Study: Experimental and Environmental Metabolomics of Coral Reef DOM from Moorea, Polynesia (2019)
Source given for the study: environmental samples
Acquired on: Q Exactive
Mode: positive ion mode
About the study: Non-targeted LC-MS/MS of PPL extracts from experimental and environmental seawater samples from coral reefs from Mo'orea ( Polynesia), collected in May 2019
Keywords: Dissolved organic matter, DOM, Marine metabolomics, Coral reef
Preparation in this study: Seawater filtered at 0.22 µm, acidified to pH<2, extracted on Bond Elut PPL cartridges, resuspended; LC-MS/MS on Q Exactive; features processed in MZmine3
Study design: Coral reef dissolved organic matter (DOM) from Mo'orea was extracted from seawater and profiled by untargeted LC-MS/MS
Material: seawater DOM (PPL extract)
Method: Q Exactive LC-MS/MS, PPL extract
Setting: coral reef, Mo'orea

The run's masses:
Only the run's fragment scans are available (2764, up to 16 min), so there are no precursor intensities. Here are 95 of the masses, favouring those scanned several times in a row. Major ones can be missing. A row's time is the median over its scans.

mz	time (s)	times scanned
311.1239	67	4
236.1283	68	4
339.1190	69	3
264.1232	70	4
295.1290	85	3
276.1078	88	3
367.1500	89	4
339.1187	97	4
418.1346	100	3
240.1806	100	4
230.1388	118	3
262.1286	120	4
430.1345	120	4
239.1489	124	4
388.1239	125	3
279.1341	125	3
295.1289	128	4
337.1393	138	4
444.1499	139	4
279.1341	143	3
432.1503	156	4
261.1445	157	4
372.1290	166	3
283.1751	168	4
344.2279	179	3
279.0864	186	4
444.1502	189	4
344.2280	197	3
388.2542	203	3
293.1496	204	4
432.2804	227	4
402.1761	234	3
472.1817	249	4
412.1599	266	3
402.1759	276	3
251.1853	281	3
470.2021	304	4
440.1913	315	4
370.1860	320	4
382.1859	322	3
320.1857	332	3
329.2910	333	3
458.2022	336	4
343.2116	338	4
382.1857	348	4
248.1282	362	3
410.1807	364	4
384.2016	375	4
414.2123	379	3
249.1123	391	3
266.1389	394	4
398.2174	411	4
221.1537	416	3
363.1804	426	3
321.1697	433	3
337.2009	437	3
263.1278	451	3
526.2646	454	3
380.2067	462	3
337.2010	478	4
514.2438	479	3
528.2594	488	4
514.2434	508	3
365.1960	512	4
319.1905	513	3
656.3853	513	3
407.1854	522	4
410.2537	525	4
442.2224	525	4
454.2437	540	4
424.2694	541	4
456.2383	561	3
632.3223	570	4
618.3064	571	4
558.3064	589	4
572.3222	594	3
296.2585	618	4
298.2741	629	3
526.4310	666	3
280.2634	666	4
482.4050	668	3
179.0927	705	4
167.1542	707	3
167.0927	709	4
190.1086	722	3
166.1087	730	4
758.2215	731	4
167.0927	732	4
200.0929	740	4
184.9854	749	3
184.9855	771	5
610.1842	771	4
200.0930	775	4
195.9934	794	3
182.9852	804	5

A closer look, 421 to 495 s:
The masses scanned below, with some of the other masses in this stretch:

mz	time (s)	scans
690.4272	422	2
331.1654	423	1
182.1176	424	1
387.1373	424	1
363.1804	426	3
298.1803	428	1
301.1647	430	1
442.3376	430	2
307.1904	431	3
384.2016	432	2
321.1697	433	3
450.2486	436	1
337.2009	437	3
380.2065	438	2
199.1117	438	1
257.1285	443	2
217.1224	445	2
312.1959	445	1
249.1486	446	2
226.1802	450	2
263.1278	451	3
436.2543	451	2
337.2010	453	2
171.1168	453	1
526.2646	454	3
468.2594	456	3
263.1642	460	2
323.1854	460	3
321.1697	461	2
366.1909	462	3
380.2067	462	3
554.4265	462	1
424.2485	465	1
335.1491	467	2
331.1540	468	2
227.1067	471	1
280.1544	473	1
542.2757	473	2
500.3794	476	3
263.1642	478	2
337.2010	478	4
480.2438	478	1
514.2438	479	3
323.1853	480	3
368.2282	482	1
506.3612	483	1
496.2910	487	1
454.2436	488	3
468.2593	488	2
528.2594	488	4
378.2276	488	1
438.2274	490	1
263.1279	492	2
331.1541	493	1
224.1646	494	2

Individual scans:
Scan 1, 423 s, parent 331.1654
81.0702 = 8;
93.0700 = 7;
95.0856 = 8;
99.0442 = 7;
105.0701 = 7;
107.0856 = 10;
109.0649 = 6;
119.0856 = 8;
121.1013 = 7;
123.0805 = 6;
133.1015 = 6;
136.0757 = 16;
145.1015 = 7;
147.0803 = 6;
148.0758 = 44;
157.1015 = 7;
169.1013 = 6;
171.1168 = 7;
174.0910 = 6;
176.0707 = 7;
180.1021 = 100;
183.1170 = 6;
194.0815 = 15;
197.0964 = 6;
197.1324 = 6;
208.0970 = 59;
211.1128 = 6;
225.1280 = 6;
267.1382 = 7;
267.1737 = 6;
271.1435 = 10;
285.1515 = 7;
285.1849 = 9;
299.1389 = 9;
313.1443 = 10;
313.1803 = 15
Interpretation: Composition C18H23N2O4+; not identified further. (p = 0.97)

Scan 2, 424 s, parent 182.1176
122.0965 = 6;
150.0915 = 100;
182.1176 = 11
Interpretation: Assigned product ions: 150.0915 C9H12NO+, 122.0965 C8H12N+. Ion C10H16NO2+, likely [M+H]+ of C10H15NO2; structure open. (p = 0.94) Likely class: Pyridines and derivatives.

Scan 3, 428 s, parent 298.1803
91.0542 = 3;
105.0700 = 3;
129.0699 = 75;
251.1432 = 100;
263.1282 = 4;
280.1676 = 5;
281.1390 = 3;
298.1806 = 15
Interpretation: Composition C19H24NO2+; not identified further. (p = 1.00)

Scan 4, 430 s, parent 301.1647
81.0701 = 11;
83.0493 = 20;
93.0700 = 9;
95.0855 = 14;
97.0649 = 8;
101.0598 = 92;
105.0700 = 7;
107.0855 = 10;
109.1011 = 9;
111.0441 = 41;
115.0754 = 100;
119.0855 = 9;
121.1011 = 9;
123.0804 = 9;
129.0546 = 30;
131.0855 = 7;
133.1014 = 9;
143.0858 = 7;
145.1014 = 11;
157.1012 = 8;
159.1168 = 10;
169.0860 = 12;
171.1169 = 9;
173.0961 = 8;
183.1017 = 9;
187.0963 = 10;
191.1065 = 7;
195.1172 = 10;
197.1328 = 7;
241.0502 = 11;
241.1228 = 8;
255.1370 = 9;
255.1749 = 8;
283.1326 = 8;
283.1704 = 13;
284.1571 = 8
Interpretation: Best ion formula, uncertain: C15H25O6+. This ion alone may not settle the call. (p = 0.80)

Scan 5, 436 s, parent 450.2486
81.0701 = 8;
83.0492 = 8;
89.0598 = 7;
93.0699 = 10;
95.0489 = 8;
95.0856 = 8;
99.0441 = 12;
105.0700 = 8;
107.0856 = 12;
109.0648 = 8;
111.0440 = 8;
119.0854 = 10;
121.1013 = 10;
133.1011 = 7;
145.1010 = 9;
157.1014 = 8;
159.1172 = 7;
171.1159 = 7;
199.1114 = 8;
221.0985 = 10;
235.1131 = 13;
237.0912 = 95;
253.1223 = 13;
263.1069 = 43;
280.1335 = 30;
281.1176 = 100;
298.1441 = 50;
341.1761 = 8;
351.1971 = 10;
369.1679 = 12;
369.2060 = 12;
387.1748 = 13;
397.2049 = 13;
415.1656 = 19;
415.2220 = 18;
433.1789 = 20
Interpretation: Fragments: 369.2060 C23H29O4+, 237.0912 C16H13O2+, 121.1013 C9H13+, 107.0856 C8H11+, 99.0441 C5H7O2+, 93.0699 C7H9+. Best ion formula, uncertain: C24H36NO7+. Some main peaks are unassigned, so the spectrum may be mixed.

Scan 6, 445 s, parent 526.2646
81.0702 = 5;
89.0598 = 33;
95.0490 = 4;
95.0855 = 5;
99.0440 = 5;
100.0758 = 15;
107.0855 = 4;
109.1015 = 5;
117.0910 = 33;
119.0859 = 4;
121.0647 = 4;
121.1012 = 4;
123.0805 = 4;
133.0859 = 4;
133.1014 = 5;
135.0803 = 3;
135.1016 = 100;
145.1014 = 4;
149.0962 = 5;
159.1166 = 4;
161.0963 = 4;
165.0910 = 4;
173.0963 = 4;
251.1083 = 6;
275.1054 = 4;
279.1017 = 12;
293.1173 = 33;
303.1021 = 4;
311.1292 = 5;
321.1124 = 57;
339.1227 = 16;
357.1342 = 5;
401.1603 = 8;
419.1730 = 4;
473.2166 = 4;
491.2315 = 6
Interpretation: Assigned product ions: 279.1017 C18H15O3+, 135.1016 C6H15O3+, 117.0910 C6H13O2+, 89.0598 C4H9O2+. Ion C26H40NO10+, likely [M+NH4]+ of C26H36O10; structure open. (p = 0.86)

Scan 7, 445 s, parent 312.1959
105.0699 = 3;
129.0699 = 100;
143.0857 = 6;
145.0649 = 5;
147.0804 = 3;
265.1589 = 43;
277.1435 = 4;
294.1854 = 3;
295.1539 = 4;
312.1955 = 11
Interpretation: Composition C20H26NO2+; not identified further. (p = 1.00)

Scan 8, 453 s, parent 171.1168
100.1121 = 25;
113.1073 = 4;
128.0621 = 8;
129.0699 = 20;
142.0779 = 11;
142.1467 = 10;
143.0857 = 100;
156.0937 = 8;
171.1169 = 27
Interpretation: Composition C13H15+; not identified further. (p = 0.99)

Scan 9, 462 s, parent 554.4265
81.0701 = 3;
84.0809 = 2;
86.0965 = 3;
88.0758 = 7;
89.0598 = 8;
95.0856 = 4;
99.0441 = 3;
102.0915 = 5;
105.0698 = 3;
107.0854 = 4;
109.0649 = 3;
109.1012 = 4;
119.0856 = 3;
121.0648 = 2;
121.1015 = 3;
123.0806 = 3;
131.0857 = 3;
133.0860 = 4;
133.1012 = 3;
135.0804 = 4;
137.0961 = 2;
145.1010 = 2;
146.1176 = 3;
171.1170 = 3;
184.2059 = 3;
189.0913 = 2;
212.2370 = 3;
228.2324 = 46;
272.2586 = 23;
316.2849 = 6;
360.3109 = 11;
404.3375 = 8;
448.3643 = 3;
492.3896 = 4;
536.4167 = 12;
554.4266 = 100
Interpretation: Ion C28H60NO9+, likely [M+H]+ of C28H59NO9; structure open. (p = 0.73).
Structure candidates for C28H59NO9 [M+H]+, most likely first: CCCCCCCCCCN(CCOCCOCCOCCO)CCOCCOCCOCCOCCO (in silico) (0.21); not listed (0.79)

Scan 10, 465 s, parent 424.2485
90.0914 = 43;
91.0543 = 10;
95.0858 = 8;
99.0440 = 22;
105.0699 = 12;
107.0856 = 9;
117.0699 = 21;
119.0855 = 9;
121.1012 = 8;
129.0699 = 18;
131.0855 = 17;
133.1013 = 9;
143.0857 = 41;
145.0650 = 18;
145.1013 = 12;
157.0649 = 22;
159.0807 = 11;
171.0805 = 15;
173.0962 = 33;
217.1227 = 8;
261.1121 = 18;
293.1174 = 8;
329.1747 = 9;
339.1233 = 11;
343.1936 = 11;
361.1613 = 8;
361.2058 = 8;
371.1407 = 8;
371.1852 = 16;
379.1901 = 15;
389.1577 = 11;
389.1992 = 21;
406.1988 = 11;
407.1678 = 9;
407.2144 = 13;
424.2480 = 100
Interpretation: Tentative formulas, best first: C26H34NO4+ 0.67. Neutral losses: C2H7N to 379.1901. By mass alone: 143.0857 C11H11+, 129.0699 C10H9+, 117.0699 C9H9+, 99.0440 C5H7O2+, 90.0914 C4H12NO+.

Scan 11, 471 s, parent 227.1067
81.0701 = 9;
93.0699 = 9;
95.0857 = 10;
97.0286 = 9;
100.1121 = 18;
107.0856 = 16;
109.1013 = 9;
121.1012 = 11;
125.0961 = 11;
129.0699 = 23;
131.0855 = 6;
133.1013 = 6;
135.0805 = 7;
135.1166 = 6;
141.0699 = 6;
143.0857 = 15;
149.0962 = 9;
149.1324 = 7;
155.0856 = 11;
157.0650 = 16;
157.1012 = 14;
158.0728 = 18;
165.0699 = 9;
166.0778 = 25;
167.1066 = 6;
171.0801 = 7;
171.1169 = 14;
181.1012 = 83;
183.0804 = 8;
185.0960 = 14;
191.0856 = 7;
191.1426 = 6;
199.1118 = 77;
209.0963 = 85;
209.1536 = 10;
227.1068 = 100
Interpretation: Composition C15H15O2+; not identified further. (p = 1.00)

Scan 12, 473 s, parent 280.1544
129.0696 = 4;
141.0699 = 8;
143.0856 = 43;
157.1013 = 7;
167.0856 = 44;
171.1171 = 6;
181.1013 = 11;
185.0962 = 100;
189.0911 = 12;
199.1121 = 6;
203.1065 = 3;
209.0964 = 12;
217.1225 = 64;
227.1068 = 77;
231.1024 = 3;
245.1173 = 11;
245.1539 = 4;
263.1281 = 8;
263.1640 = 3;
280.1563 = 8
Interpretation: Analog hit: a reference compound | C=C1C(=O)OC2C1CCC(C)C1(CCC(=O)O1)C2(C)O | [M+NH4]+ | delta -18.0106 | -H2O. Ion formula C15H22NO4+. The link is tentative.

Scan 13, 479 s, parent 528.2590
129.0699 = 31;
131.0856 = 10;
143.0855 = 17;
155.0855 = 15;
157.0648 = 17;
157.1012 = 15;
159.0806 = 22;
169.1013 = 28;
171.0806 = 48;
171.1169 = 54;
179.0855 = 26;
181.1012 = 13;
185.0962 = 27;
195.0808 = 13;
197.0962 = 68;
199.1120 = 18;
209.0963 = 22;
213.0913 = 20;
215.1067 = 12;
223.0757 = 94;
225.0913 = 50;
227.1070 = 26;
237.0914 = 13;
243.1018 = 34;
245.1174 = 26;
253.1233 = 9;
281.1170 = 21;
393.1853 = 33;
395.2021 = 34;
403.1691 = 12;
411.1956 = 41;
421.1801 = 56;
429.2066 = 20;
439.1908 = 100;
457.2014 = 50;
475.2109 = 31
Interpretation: Ion C29H38NO8+, likely [M+NH4]+ of C29H34O8; structure open. (p = 0.90)

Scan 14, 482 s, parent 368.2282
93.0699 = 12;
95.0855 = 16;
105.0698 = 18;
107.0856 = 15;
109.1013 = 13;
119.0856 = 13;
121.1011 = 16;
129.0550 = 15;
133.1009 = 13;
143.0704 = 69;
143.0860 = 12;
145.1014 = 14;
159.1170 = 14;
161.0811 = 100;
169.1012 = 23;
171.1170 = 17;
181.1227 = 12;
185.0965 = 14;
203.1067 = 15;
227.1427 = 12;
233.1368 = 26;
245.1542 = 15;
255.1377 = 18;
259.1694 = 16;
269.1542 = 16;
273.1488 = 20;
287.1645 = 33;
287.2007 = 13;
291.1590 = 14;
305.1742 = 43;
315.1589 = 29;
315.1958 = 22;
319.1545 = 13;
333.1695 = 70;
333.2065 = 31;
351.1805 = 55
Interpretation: By mass alone: 161.0811 C7H13O4+, 143.0704 C7H11O3+, 121.1011 C9H13+, 105.0698 C8H9+, 95.0855 C7H11+.

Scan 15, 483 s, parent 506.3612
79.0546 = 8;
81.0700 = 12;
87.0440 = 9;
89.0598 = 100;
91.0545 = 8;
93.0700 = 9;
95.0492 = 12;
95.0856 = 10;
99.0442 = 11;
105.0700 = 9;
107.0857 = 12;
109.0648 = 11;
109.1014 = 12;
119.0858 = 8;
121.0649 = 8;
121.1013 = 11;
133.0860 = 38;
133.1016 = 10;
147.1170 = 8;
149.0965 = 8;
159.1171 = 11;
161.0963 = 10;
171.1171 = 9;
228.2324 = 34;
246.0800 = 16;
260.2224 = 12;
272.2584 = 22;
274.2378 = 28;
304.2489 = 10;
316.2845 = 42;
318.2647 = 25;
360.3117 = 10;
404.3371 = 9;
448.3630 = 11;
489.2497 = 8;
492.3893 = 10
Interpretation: Tentative formulas, best first: C26H53NO6P+ 0.76. The first would be C26H52NO6P as [M+H]+. Assuming C26H53NO6P+: fragment formulas: 316.2845 C18H38NO3+, 274.2378 C15H32NO3+, 228.2324 C14H30NO+.

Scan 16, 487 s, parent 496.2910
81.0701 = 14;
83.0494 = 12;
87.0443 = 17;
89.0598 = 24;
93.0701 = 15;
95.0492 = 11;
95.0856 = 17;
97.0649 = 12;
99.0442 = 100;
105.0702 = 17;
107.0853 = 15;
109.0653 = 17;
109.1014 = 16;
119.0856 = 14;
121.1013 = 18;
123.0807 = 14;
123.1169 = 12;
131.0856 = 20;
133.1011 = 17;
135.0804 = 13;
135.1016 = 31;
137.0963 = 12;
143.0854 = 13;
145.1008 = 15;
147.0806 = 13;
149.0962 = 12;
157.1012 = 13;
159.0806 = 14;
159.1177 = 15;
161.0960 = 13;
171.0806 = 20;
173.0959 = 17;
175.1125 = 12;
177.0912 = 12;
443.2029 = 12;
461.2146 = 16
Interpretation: Ion C26H42NO8+, likely [M+NH4]+ of C26H38O8; structure open. (p = 0.92).
Structure candidates for C26H38O8 [M+NH4]+, most likely first: C=C1CC2C(C)(CCC(=O)O)C(C(C)(C)O)CCC2(C)C2(C(=O)OC)C(=O)C(C)(O)C(=O)C12C (0.20); Atranone L, COC(=O)C1C2C(=O)C(C)CCC3(C)OC(=O)C(OC)=C(C(C)C)C3CC=C(C)C2OC1(C)O (0.04); not listed (0.76)

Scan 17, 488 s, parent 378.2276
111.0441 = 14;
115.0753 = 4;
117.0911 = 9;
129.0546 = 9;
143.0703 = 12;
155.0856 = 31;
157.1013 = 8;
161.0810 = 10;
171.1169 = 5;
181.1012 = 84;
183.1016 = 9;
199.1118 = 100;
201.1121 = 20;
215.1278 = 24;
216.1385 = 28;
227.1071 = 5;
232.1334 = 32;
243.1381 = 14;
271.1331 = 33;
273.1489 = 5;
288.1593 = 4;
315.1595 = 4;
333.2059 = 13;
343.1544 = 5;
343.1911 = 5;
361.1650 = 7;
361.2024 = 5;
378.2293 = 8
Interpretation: Assigned product ions: 199.1118 C14H15O+, 181.1012 C14H13+. Composition C21H32NO5+; not identified further. (p = 0.91)

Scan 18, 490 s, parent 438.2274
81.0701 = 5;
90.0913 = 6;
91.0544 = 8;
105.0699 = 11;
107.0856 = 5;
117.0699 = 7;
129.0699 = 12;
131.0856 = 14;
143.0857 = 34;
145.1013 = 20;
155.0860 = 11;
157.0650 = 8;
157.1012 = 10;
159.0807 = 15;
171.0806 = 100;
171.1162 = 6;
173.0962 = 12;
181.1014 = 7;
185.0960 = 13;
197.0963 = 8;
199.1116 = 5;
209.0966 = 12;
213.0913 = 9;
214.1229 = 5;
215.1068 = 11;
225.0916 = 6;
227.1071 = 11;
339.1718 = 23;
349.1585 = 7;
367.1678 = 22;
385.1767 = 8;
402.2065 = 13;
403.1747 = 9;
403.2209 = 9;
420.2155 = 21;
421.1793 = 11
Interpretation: Fragments: 171.0806 C12H11O+, 145.1013 C11H13+, 143.0857 C11H11+. Composition C26H32NO5+; not identified further. (p = 0.99)

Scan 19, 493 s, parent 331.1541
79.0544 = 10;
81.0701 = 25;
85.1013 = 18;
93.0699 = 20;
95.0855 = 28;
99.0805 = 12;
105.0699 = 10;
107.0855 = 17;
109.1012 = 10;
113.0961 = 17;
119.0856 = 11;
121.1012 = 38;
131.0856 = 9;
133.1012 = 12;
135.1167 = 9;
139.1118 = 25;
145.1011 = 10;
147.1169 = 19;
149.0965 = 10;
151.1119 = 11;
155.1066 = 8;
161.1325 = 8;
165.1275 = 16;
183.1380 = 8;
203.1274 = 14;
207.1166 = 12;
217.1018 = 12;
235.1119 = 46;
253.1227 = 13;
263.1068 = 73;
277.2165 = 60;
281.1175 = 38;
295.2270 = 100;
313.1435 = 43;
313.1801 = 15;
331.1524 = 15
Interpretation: Ion C19H23O5+, likely [M+H]+ of C19H22O5; structure open. A better scan would help confirm this. (p = 0.74)

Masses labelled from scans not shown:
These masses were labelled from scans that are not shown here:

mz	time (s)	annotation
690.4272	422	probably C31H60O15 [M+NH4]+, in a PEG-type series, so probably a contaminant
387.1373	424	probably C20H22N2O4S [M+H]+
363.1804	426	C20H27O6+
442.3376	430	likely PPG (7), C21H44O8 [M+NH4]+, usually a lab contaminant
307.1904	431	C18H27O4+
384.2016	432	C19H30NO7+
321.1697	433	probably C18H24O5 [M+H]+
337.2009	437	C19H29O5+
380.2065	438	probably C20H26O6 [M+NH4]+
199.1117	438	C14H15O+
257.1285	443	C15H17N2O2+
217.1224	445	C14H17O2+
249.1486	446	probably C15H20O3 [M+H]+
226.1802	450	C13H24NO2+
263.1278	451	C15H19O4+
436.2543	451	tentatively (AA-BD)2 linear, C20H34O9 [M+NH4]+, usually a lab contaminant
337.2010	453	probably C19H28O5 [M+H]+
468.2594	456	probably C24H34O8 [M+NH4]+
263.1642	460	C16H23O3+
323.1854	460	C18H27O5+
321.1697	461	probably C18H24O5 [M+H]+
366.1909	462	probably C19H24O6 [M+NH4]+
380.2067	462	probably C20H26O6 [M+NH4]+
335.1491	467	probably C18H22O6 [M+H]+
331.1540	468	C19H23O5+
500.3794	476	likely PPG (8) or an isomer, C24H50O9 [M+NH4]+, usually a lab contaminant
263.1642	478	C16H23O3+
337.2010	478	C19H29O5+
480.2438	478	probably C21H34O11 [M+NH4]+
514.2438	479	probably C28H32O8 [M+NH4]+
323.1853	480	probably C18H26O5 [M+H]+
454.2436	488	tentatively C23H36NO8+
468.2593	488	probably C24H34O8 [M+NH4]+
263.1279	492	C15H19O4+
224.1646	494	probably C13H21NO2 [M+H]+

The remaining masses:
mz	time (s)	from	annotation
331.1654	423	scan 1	C18H23N2O4+
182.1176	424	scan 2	probably C10H15NO2 [M+H]+
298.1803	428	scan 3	C19H24NO2+
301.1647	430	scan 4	tentatively C15H25O6+
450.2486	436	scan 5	tentatively C24H36NO7+ (the spectrum may be mixed)
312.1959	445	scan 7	C20H26NO2+
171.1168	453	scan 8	C13H15+
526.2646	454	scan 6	probably C26H36O10 [M+NH4]+
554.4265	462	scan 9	probably C28H59NO9 [M+H]+
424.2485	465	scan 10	not assigned
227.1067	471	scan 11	C15H15O2+
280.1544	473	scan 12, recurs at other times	C15H22NO4+ (perhaps background, or a peak's tail)
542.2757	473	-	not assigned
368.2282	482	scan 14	not assigned
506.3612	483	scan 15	not assigned
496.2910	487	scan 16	probably C26H38O8 [M+NH4]+
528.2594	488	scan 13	probably C29H34O8 [M+NH4]+
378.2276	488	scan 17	C21H32NO5+
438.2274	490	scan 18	C26H32NO5+
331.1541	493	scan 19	probably C19H22O5 [M+H]+